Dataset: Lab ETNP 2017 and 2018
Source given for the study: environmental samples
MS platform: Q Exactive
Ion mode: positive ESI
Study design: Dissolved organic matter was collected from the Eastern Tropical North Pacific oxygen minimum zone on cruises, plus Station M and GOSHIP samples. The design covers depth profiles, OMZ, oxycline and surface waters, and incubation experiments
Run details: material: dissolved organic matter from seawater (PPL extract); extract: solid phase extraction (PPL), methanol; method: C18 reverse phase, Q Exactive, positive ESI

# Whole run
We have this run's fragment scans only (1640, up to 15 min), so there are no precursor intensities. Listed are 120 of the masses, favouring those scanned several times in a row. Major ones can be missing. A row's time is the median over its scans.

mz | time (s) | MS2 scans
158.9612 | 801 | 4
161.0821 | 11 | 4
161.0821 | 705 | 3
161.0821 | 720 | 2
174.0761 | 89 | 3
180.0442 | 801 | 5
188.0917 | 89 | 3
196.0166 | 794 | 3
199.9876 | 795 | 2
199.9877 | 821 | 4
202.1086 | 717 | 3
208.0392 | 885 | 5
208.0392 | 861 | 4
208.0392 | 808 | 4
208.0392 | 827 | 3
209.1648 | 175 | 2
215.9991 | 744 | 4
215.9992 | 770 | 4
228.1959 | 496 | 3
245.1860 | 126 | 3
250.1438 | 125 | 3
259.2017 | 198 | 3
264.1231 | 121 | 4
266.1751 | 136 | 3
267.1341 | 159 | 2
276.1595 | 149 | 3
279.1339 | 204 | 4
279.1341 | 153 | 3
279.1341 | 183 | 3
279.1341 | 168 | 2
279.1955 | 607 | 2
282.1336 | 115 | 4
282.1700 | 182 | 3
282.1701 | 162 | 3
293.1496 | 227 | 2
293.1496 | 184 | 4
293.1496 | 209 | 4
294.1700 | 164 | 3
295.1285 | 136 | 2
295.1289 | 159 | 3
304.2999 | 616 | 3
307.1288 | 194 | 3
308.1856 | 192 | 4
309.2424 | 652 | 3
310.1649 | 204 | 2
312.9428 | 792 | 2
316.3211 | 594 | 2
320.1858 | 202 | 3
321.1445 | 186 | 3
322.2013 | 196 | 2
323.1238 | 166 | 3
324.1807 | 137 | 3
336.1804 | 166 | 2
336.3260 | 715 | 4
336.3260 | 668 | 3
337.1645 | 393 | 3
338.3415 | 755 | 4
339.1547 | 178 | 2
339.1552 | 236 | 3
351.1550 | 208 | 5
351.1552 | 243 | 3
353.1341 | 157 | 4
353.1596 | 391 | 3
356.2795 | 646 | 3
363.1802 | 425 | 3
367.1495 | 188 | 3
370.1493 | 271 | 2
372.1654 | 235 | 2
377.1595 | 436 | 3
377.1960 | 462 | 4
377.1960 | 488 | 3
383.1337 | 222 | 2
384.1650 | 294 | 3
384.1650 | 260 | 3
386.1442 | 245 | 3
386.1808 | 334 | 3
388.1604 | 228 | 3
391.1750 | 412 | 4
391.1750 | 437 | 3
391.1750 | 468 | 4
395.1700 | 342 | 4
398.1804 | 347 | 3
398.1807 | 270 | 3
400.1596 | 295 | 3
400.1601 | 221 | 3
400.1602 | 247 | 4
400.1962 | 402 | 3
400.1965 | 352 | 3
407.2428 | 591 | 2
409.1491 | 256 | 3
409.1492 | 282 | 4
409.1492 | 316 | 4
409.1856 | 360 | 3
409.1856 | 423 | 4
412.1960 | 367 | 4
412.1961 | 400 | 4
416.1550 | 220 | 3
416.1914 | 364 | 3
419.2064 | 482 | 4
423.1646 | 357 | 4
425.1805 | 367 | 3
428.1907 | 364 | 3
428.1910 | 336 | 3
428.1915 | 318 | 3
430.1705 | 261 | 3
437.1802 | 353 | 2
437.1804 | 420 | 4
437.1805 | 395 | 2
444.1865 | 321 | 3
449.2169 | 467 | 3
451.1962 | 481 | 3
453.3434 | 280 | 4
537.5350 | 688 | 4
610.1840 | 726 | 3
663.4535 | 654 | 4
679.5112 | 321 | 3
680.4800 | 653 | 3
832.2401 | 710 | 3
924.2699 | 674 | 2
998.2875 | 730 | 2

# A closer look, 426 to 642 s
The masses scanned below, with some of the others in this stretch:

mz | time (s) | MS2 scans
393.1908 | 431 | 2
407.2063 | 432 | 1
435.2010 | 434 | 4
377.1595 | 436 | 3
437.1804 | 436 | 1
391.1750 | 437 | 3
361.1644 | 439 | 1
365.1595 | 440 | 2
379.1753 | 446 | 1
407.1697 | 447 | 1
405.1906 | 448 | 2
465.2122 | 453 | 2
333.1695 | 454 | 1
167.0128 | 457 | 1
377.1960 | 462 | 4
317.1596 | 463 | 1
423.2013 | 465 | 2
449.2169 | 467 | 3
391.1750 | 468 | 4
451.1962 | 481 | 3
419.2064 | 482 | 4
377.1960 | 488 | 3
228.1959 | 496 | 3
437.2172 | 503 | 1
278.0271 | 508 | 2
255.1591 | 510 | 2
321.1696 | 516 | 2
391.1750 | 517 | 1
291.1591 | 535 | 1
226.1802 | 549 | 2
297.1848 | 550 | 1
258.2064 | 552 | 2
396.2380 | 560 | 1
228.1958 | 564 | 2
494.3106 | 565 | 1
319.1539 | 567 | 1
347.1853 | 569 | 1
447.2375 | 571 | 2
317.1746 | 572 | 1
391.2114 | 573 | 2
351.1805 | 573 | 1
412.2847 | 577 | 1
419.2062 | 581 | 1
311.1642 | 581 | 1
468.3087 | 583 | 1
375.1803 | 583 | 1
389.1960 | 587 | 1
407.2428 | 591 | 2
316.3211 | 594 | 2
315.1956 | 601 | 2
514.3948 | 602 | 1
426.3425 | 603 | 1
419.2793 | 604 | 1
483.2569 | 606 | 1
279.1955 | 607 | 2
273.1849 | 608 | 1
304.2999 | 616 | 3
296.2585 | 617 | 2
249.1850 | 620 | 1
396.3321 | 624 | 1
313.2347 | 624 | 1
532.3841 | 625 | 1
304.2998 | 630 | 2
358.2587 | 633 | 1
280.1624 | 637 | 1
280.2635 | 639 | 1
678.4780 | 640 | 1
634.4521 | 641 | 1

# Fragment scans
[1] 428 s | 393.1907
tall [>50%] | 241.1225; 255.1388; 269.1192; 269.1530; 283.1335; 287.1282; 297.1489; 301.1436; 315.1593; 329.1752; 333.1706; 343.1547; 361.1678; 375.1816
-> Likely formula C21H28O7 ([M+H]+, ion C21H29O7+). (p = 0.88).
Peak formulas, by exact mass:
  343.1547 = C20H23O5+
  333.1706 = C19H25O5+ loss of C2H4O2
  329.1752 = C20H25O4+ loss of CH2O2 + H2O
  315.1593 = C19H23O4+ loss of C2H6O3
  301.1436 = C18H21O4+ loss of C3H8O3
  297.1489 = C19H21O3+
  287.1282 = C17H19O4+ loss of C4H10O3
  283.1335 = C18H19O3+
  269.1530 = C18H21O2+ loss of C3H8O5
  255.1388 = C17H19O2+ loss of C4H10O5
  241.1225 = C16H17O2+ loss of C5H12O5

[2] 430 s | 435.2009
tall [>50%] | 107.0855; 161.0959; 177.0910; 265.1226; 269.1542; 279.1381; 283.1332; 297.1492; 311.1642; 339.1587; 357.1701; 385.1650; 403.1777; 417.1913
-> Ion formula probably C23H31O8+. (p = 0.81).
Peak formulas, by exact mass:
  417.1913 = C23H29O7+ loss of H2O
  385.1650 = C22H25O6+
  357.1701 = C21H25O5+ loss of C2H6O3
  339.1587 = C21H23O4+
  311.1642 = C20H23O3+ loss of C3H8O5
  297.1492 = C19H21O3+ loss of C4H10O5
  283.1332 = C18H19O3+ loss of C5H12O5
  269.1542 = C18H21O2+ loss of C5H10O6
  177.0910 = C11H13O2+
  161.0959 = C11H13O+
  107.0855 = C8H11+

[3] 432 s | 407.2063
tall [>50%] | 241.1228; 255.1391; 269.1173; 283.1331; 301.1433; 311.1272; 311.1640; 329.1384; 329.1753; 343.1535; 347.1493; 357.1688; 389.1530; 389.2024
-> Likely formula C22H30O7 ([M+H]+, ion C22H31O7+). (p = 0.88).
Peak formulas, by exact mass:
  357.1688 = C21H25O5+
  347.1493 = C19H23O6+ loss of C3H8O
  343.1535 = C20H23O5+
  329.1753 = C20H25O4+ loss of C2H6O3
  329.1384 = C19H21O5+
  311.1640 = C20H23O3+
  311.1272 = C19H19O4+
  301.1433 = C18H21O4+ loss of C4H10O3
  255.1391 = C17H19O2+ loss of C5H12O5
  241.1228 = C16H17O2+ loss of C6H14O5

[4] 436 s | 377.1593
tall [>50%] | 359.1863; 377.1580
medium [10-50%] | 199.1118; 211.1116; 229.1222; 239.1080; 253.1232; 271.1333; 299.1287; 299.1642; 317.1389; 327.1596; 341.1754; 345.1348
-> Ion formula C20H25O7+; adduct and structure open. (p = 1.00).
Peak formulas, by exact mass:
  377.1580 = C20H25O7+ (precursor)
  317.1389 = C18H21O5+ loss of C2H4O2
  299.1642 = C19H23O3+ loss of CH2O4
  299.1287 = C18H19O4+ loss of C2H6O3
  271.1333 = C17H19O3+ loss of C3H6O4
  253.1232 = C17H17O2+ loss of C3H8O5
  229.1222 = C15H17O2+ loss of C5H8O5
  211.1116 = C15H15O+ loss of C5H10O6
  199.1118 = C14H15O+ loss of C6H10O6

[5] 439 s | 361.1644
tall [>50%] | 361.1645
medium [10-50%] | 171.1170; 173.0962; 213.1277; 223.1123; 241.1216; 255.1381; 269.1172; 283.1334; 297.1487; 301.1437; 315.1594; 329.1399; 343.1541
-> Ion formula C20H25O6+; adduct and structure open. (p = 1.00).
Peak formulas, by exact mass:
  361.1645 = C20H25O6+ (precursor)
  343.1541 = C20H23O5+ loss of H2O
  315.1594 = C19H23O4+ loss of CH2O2
  301.1437 = C18H21O4+ loss of C2H4O2
  297.1487 = C19H21O3+ loss of CH2O2 + H2O
  283.1334 = C18H19O3+ loss of C2H6O3
  269.1172 = C17H17O3+ loss of C3H8O3
  255.1381 = C17H19O2+ loss of C3H6O4
  241.1216 = C16H17O2+ loss of C4H8O4
  223.1123 = C16H15O+ loss of C4H10O5
  213.1277 = C15H17O+ loss of C5H8O5
  173.0962 = C12H13O+ loss of C8H12O5
  171.1170 = C13H15+ loss of C7H10O6

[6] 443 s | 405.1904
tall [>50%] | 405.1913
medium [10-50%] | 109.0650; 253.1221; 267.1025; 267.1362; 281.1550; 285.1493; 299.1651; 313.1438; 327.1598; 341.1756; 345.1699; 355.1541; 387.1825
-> Likely formula C22H28O7 ([M+H]+, ion C22H29O7+). (p = 0.84).
Peak formulas, by exact mass:
  405.1913 = C22H29O7+ (precursor)
  355.1541 = C21H23O5+
  345.1699 = C20H25O5+ loss of C2H4O2
  341.1756 = C21H25O4+ loss of CH2O2 + H2O
  327.1598 = C20H23O4+ loss of C2H6O3
  313.1438 = C19H21O4+ loss of C3H8O3
  299.1651 = C19H23O3+ loss of C3H6O4
  285.1493 = C18H21O3+ loss of C4H8O4
  253.1221 = C17H17O2+ loss of C5H12O5
  109.0650 = C7H9O+

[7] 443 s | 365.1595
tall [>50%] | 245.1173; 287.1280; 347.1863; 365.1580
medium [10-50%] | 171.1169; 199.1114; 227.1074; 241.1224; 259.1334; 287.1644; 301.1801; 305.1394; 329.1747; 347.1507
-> Likely formula C19H24O7 ([M+H]+, ion C19H25O7+). (p = 0.90).
Peak formulas, by exact mass:
  365.1580 = C19H25O7+ (precursor)
  305.1394 = C17H21O5+ loss of C2H4O2
  287.1644 = C18H23O3+ loss of CH2O4
  287.1280 = C17H19O4+ loss of C2H6O3
  259.1334 = C16H19O3+ loss of C3H6O4
  245.1173 = C15H17O3+ loss of C4H8O4
  241.1224 = C16H17O2+ loss of C3H8O5
  227.1074 = C15H15O2+ loss of C4H10O5
  199.1114 = C14H15O+ loss of C5H10O6
  171.1169 = C13H15+ loss of C6H10O7

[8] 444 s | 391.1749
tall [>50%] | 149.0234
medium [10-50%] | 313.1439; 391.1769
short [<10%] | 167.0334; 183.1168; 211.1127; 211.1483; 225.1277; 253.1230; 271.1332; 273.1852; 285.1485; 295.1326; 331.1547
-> Likely formula C21H26O7 ([M+H]+, ion C21H27O7+). (p = 0.79).
Peak formulas, by exact mass:
  391.1769 = C21H27O7+ (precursor)
  331.1547 = C19H23O5+ loss of C2H4O2
  313.1439 = C19H21O4+ loss of C2H6O3
  295.1326 = C19H19O3+
  285.1485 = C18H21O3+ loss of C3H6O4
  273.1852 = C18H25O2+ loss of C3H2O5
  271.1332 = C17H19O3+ loss of C4H8O4
  253.1230 = C17H17O2+ loss of C4H10O5
  225.1277 = C16H17O+ loss of C5H10O6
  211.1483 = C16H19+ loss of C5H8O7
  211.1127 = C15H15O+ loss of C6H12O6
  183.1168 = C14H15+
  167.0334 = C8H7O4+
  149.0234 = C8H5O3+

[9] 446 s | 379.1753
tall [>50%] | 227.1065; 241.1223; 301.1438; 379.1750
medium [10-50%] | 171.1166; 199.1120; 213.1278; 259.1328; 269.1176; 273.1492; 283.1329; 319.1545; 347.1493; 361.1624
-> Likely formula C20H26O7 ([M+H]+, ion C20H27O7+). (p = 0.94).
Peak formulas, by exact mass:
  379.1750 = C20H27O7+ (precursor)
  347.1493 = C19H23O6+ loss of CH4O
  319.1545 = C18H23O5+ loss of C2H4O2
  301.1438 = C18H21O4+ loss of C2H6O3
  283.1329 = C18H19O3+
  273.1492 = C17H21O3+ loss of C3H6O4
  269.1176 = C17H17O3+
  259.1328 = C16H19O3+ loss of C4H8O4
  241.1223 = C16H17O2+ loss of C4H10O5
  227.1065 = C15H15O2+ loss of C5H12O5
  213.1278 = C15H17O+ loss of C5H10O6
  199.1120 = C14H15O+ loss of C6H12O6
  171.1166 = C13H15+

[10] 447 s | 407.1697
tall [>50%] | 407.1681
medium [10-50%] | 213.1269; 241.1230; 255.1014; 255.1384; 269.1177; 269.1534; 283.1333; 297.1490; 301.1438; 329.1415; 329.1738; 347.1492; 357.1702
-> Ion formula probably C21H27O8+. (p = 0.72).
Peak formulas, by exact mass:
  407.1681 = C21H27O8+ (precursor)
  347.1492 = C19H23O6+ loss of C2H4O2
  301.1438 = C18H21O4+ loss of C3H6O4
  297.1490 = C19H21O3+ loss of C2H6O5
  283.1333 = C18H19O3+ loss of C3H8O5
  269.1534 = C18H21O2+ loss of C3H6O6
  269.1177 = C17H17O3+ loss of C4H10O5
  255.1384 = C17H19O2+ loss of C4H8O6
  255.1014 = C16H15O3+ loss of C5H12O5
  241.1230 = C16H17O2+ loss of C5H10O6
  213.1269 = C15H17O+ loss of C6H10O7

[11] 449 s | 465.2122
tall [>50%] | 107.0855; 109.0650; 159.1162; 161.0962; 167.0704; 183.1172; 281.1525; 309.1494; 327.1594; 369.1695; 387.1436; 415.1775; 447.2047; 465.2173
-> Likely formula C24H32O9 ([M+H]+, ion C24H33O9+). This scan alone may not settle the call. (p = 0.77).
Peak formulas, by exact mass:
  465.2173 = C24H33O9+ (precursor)
  387.1436 = C21H23O7+
  369.1695 = C22H25O5+
  327.1594 = C20H23O4+ loss of C4H10O5
  183.1172 = C14H15+
  167.0704 = C9H11O3+
  161.0962 = C11H13O+
  159.1162 = C12H15+
  109.0650 = C7H9O+
  107.0855 = C8H11+

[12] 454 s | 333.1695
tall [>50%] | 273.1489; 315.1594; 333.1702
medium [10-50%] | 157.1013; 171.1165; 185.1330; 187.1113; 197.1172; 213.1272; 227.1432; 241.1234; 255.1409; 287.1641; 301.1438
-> Ion formula C19H25O5+; adduct and structure open. (p = 0.99).
Peak formulas, by exact mass:
  333.1702 = C19H25O5+ (precursor)
  315.1594 = C19H23O4+ loss of H2O
  301.1438 = C18H21O4+ loss of CH4O
  287.1641 = C18H23O3+ loss of CH2O2
  273.1489 = C17H21O3+ loss of C2H4O2
  241.1234 = C16H17O2+ loss of C3H8O3
  227.1432 = C16H19O+ loss of C3H6O4
  213.1272 = C15H17O+ loss of C4H8O4
  197.1172 = C11H17O3+ loss of C8H8O2
  187.1113 = C13H15O+ loss of C6H10O4
  185.1330 = C14H17+ loss of C5H8O5
  171.1165 = C13H15+ loss of C6H10O5
  157.1013 = C12H13+ loss of C7H12O5

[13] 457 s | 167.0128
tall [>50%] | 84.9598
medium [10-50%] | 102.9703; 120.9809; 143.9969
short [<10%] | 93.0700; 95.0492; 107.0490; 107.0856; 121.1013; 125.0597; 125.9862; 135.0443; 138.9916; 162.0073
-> Reads as inorganic or metal-containing ion. (p = 0.80)

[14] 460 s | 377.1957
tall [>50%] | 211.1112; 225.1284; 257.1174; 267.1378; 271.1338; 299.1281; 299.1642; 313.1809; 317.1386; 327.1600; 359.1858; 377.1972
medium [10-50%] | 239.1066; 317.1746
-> Ion formula C21H29O6+; adduct and structure open. (p = 1.00).
Peak formulas, by exact mass:
  377.1972 = C21H29O6+ (precursor)
  359.1858 = C21H27O5+ loss of H2O
  327.1600 = C20H23O4+
  317.1746 = C19H25O4+ loss of C2H4O2
  317.1386 = C18H21O5+ loss of C3H8O
  313.1809 = C20H25O3+ loss of CH2O2 + H2O
  299.1642 = C19H23O3+ loss of C2H6O3
  299.1281 = C18H19O4+
  271.1338 = C17H19O3+ loss of C4H10O3
  267.1378 = C18H19O2+
  257.1174 = C16H17O3+ loss of C5H12O3
  225.1284 = C16H17O+ loss of C5H12O5
  211.1112 = C15H15O+ loss of C6H14O5

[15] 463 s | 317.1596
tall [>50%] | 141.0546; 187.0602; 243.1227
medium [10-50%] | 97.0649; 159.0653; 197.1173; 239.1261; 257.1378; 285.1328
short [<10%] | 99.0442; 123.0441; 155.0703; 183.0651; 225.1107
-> Likely formula C15H24O7 ([M+H]+, ion C15H25O7+). (p = 0.90).
Peak formulas, by exact mass:
  285.1328 = C14H21O6+ loss of CH4O
  257.1378 = C13H21O5+ loss of C2H4O2
  243.1227 = C12H19O5+ loss of C3H6O2
  197.1173 = C11H17O3+ loss of C4H8O4
  187.0602 = C8H11O5+ loss of C7H14O2
  183.0651 = C9H11O4+ loss of C6H14O3
  159.0653 = C7H11O4+ loss of C8H14O3
  155.0703 = C8H11O3+ loss of C7H14O4
  141.0546 = C7H9O3+ loss of C8H16O4
  123.0441 = C7H7O2+ loss of C8H18O5
  99.0442 = C5H7O2+
  97.0649 = C6H9O+

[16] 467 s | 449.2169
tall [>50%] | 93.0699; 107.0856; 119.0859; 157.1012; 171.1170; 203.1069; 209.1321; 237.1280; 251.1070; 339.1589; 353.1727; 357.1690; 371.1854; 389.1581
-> Likely formula C24H32O8 ([M+H]+, ion C24H33O8+). (p = 0.83).
Peak formulas, by exact mass:
  371.1854 = C22H27O5+ loss of C2H6O3
  357.1690 = C21H25O5+ loss of C3H8O3
  339.1589 = C21H23O4+
  237.1280 = C17H17O+
  209.1321 = C16H17+
  203.1069 = C13H15O2+
  171.1170 = C13H15+
  157.1012 = C12H13+
  119.0859 = C9H11+
  107.0856 = C8H11+
  93.0699 = C7H9+

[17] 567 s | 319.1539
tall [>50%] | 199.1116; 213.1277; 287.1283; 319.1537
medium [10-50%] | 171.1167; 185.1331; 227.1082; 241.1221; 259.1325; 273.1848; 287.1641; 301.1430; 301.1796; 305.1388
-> Ion formula C18H23O5+; adduct and structure open. (p = 1.00).
Peak formulas, by exact mass:
  319.1537 = C18H23O5+ (precursor)
  305.1388 = C17H21O5+ loss of CH2
  301.1430 = C18H21O4+ loss of H2O
  287.1283 = C17H19O4+ loss of CH4O
  259.1325 = C16H19O3+ loss of C2H4O2
  241.1221 = C16H17O2+ loss of C2H6O3
  213.1277 = C15H17O+ loss of C3H6O4
  199.1116 = C14H15O+ loss of C4H8O4
  185.1331 = C14H17+ loss of C4H6O5
  171.1167 = C13H15+ loss of C5H8O5

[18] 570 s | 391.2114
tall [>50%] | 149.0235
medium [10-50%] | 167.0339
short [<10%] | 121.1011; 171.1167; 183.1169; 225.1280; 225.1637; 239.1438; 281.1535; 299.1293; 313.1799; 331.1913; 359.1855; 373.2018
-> Ion formula C22H31O6+; adduct and structure open. (p = 1.00).
Peak formulas, by exact mass:
  313.1799 = C20H25O3+ loss of C2H6O3
  281.1535 = C19H21O2+
  183.1169 = C14H15+
  167.0339 = C8H7O4+
  149.0235 = C8H5O3+
  121.1011 = C9H13+

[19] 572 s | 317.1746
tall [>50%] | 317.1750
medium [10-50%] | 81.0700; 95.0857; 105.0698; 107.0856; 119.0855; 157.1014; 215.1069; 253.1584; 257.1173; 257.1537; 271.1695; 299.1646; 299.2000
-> Likely formula C19H24O4 ([M+H]+, ion C19H25O4+). (p = 0.73).
Peak formulas, by exact mass:
  317.1750 = C19H25O4+ (precursor)
  299.1646 = C19H23O3+ loss of H2O
  271.1695 = C18H23O2+ loss of CH2O2
  257.1537 = C17H21O2+ loss of C2H4O2
  257.1173 = C16H17O3+ loss of C3H8O
  253.1584 = C18H21O+ loss of CH2O2 + H2O
  215.1069 = C14H15O2+ loss of C5H10O2
  157.1014 = C12H13+ loss of C7H12O4
  119.0855 = C9H11+ loss of C10H14O4
  107.0856 = C8H11+
  105.0698 = C8H9+
  95.0857 = C7H11+
  81.0700 = C6H9+

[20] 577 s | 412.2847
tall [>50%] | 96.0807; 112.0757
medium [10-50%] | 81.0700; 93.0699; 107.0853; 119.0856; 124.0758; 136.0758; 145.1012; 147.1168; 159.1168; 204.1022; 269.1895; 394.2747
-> Ion formula C26H38NO3+; adduct and structure open. (p = 0.99).
Peak formulas, by exact mass:
  394.2747 = C26H36NO2+ loss of H2O
  269.1895 = C19H25O+ loss of C7H13NO2
  204.1022 = C12H14NO2+
  159.1168 = C12H15+
  147.1168 = C11H15+
  145.1012 = C11H13+
  136.0758 = C8H10NO+
  124.0758 = C7H10NO+
  119.0856 = C9H11+
  112.0757 = C6H10NO+
  107.0853 = C8H11+
  96.0807 = C6H10N+
  93.0699 = C7H9+
  81.0700 = C6H9+

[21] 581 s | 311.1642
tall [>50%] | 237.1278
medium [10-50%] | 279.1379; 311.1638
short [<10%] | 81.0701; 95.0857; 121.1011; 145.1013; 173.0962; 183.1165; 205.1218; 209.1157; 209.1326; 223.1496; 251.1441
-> Ion formula C20H23O3+; adduct and structure open. (p = 1.00).
Peak formulas, by exact mass:
  311.1638 = C20H23O3+ (precursor)
  279.1379 = C19H19O2+ loss of CH4O
  251.1441 = C18H19O+ loss of C2H4O2
  237.1278 = C17H17O+ loss of C3H6O2
  209.1326 = C16H17+ loss of C4H6O3
  145.1013 = C11H13+ loss of C9H10O3
  121.1011 = C9H13+ loss of C11H10O3
  95.0857 = C7H11+

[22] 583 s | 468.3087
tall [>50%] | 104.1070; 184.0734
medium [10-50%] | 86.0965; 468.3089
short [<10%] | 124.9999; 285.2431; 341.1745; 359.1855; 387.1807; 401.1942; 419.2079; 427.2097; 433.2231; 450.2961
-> Lipid: LPC 14:0 (C22H46NO7P, [M+H]+).
Peak formulas, by exact mass:
  468.3089 = C22H47NO7P+ (precursor)
  184.0734 = C5H15NO4P+
  124.9999 = C2H6O4P+
  104.1070 = C5H14NO+
  86.0965 = C5H12N+

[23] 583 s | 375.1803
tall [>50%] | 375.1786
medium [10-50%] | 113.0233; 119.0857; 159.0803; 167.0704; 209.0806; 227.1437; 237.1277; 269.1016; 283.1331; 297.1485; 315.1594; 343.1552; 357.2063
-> Ion formula C21H27O6+; adduct and structure open. (p = 0.99).
Peak formulas, by exact mass:
  375.1786 = C21H27O6+ (precursor)
  343.1552 = C20H23O5+ loss of CH4O
  315.1594 = C19H23O4+ loss of C2H4O2
  297.1485 = C19H21O3+ loss of C2H6O3
  283.1331 = C18H19O3+ loss of C3H8O3
  269.1016 = C13H17O6+ loss of C8H10
  237.1277 = C17H17O+ loss of C4H10O5
  227.1437 = C16H19O+ loss of C5H8O5
  209.0806 = C11H13O4+ loss of C10H14O2
  167.0704 = C9H11O3+
  159.0803 = C11H11O+
  119.0857 = C9H11+
  113.0233 = C5H5O3+

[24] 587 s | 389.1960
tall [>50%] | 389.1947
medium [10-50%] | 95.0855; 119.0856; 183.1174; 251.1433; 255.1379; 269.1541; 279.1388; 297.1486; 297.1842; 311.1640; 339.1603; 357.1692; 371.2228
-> Ion formula C22H29O6+; adduct and structure open. (p = 1.00).
Peak formulas, by exact mass:
  389.1947 = C22H29O6+ (precursor)
  357.1692 = C21H25O5+ loss of CH4O
  311.1640 = C20H23O3+ loss of C2H6O3
  297.1842 = C20H25O2+ loss of C2H4O4
  297.1486 = C19H21O3+ loss of C3H8O3
  279.1388 = C19H19O2+
  269.1541 = C18H21O2+ loss of C4H8O4
  255.1379 = C17H19O2+ loss of C5H10O4
  251.1433 = C18H19O+ loss of C4H10O5
  183.1174 = C14H15+
  119.0856 = C9H11+
  95.0855 = C7H11+

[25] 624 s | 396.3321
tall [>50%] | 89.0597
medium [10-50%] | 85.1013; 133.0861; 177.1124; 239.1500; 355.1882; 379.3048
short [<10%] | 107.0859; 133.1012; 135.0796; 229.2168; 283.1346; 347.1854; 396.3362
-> Likely formula C20H42O6 ([M+NH4]+, ion C20H46NO6+). (p = 0.94).
Peak formulas, by exact mass:
  396.3362 = C20H46NO6+ (precursor)
  379.3048 = C20H43O6+ loss of NH3
  239.1500 = C10H23O6+ loss of C10H23N
  177.1124 = C8H17O4+
  135.0796 = C9H11O+
  133.1012 = C10H13+
  133.0861 = C6H13O3+
  107.0859 = C8H11+
  89.0597 = C4H9O2+
  85.1013 = C6H13+
Candidates for C20H42O6 [M+NH4]+, with the chance of each:
  2-[2-[2-[2-(2-decoxyethoxy)ethoxy]ethoxy]ethoxy]ethanol, CCCCCCCCCCOCCOCCOCCOCCOCCO, p=0.52
  CCCCC(C)CCCCOCCOCCOCCOCCOCCO, p=0.06
  CCCCCCC(C)CCOCCOCCOCCOCCOCCO, p=0.05
  CC(C)CCCCCCCOCCOCCOCCOCCOCCO, p=0.04
  CCCCCC(C)CCCOCCOCCOCCOCCOCCO, p=0.04
  other, p=0.29

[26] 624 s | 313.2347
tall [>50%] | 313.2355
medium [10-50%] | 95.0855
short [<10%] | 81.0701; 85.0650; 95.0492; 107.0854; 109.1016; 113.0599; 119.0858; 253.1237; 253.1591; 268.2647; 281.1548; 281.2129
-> Likely formula C16H34O4 ([M+Na]+, ion C16H34NaO4+). Another ion of the same compound would help confirm this. (p = 0.93).
Peak formulas, by exact mass:
  313.2355 = C16H34NaO4+ (precursor)
  119.0858 = C9H11+
  113.0599 = C6H9O2+
  109.1016 = C8H13+
  107.0854 = C8H11+
  95.0855 = C7H11+
  95.0492 = C6H7O+
  85.0650 = C5H9O+
  81.0701 = C6H9+

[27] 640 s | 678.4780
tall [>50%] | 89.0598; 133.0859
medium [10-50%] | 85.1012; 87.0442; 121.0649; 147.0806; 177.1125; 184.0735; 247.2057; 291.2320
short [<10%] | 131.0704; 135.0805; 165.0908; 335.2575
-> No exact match. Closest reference: Nonoxynol-9, CCCCCCCCCc1ccc(OCCOCCOCCOCCOCCOCCOCCOCCOCCO)cc1 ([M+NH4]+ 634.4525), shifted by +44.0262 (+C2H4O). (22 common, 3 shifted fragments) That gives C35H64O11 ([M+NH4]+). The formula is firmer than the structure.
Peak formulas, by exact mass:
  335.2575 = C21H35O3+
  291.2320 = C19H31O2+
  247.2057 = C17H27O+
  177.1125 = C8H17O4+
  165.0908 = C10H13O2+
  147.0806 = C10H11O+
  135.0805 = C9H11O+
  133.0859 = C6H13O3+
  131.0704 = C6H11O3+
  121.0649 = C8H9O+
  89.0598 = C4H9O2+
  87.0442 = C4H7O2+
  85.1012 = C6H13+

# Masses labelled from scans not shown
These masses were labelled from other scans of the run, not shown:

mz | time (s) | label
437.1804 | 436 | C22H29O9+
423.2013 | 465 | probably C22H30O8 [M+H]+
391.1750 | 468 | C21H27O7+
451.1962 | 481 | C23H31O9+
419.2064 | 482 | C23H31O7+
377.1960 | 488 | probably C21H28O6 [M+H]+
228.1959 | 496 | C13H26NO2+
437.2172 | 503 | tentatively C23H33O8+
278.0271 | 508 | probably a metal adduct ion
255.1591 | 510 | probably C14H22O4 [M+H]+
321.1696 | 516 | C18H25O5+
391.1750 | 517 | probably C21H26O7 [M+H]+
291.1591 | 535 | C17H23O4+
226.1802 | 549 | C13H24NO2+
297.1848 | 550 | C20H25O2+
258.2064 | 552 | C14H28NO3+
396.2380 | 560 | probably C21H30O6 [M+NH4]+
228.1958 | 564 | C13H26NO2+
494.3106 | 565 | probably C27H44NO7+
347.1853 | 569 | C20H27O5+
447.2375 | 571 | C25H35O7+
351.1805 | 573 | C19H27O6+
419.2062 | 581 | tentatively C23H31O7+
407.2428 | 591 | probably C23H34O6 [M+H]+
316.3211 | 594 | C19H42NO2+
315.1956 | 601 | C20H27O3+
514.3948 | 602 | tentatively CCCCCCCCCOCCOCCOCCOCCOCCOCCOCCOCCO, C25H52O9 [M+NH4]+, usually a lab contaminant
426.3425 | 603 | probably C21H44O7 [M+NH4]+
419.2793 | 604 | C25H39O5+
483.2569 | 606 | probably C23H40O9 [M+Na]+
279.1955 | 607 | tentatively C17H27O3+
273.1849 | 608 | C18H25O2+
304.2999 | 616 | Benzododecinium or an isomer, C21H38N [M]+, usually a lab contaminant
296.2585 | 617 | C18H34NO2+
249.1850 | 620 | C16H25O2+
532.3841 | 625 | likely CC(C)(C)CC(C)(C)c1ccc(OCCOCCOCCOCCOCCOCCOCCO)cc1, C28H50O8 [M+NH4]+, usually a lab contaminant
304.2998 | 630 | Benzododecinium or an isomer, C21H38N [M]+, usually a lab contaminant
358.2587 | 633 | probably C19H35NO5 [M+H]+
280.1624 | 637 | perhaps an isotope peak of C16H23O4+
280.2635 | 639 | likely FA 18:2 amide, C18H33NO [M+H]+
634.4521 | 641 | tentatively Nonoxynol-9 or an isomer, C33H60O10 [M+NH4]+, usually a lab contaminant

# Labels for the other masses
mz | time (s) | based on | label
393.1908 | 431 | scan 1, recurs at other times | probably C21H28O7 [M+H]+ (perhaps background, or a peak's tail)
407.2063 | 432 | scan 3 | probably C22H30O7 [M+H]+
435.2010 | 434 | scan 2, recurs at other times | tentatively C23H31O8+ (perhaps background, or a peak's tail)
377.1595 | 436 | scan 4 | C20H25O7+
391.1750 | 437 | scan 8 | probably C21H26O7 [M+H]+
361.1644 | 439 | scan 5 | C20H25O6+
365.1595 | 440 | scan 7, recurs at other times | probably C19H24O7 [M+H]+ (perhaps background, or a peak's tail)
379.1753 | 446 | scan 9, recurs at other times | probably C20H26O7 [M+H]+ (perhaps background, or a peak's tail)
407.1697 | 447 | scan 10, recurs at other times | tentatively C21H27O8+ (perhaps background, or a peak's tail)
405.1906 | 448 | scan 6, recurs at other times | probably C22H28O7 [M+H]+ (perhaps background, or a peak's tail)
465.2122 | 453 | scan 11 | probably C24H32O9 [M+H]+
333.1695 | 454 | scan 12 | C19H25O5+
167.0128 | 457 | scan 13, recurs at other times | probably an inorganic or metal-containing ion (perhaps background, or a peak's tail)
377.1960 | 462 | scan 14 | C21H29O6+
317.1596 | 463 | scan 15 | probably C15H24O7 [M+H]+
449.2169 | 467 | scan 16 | probably C24H32O8 [M+H]+
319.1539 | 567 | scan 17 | C18H23O5+
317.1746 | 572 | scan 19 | probably C19H24O4 [M+H]+
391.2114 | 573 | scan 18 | C22H31O6+
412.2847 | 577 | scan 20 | C26H38NO3+
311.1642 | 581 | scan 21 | C20H23O3+
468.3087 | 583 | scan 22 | LPC 14:0, C22H46NO7P [M+H]+
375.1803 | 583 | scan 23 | C21H27O6+
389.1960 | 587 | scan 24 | C22H29O6+
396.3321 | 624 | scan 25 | probably C20H42O6 [M+NH4]+
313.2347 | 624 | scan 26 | probably C16H34O4 [M+Na]+
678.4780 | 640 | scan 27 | probably C35H64O11 [M+NH4]+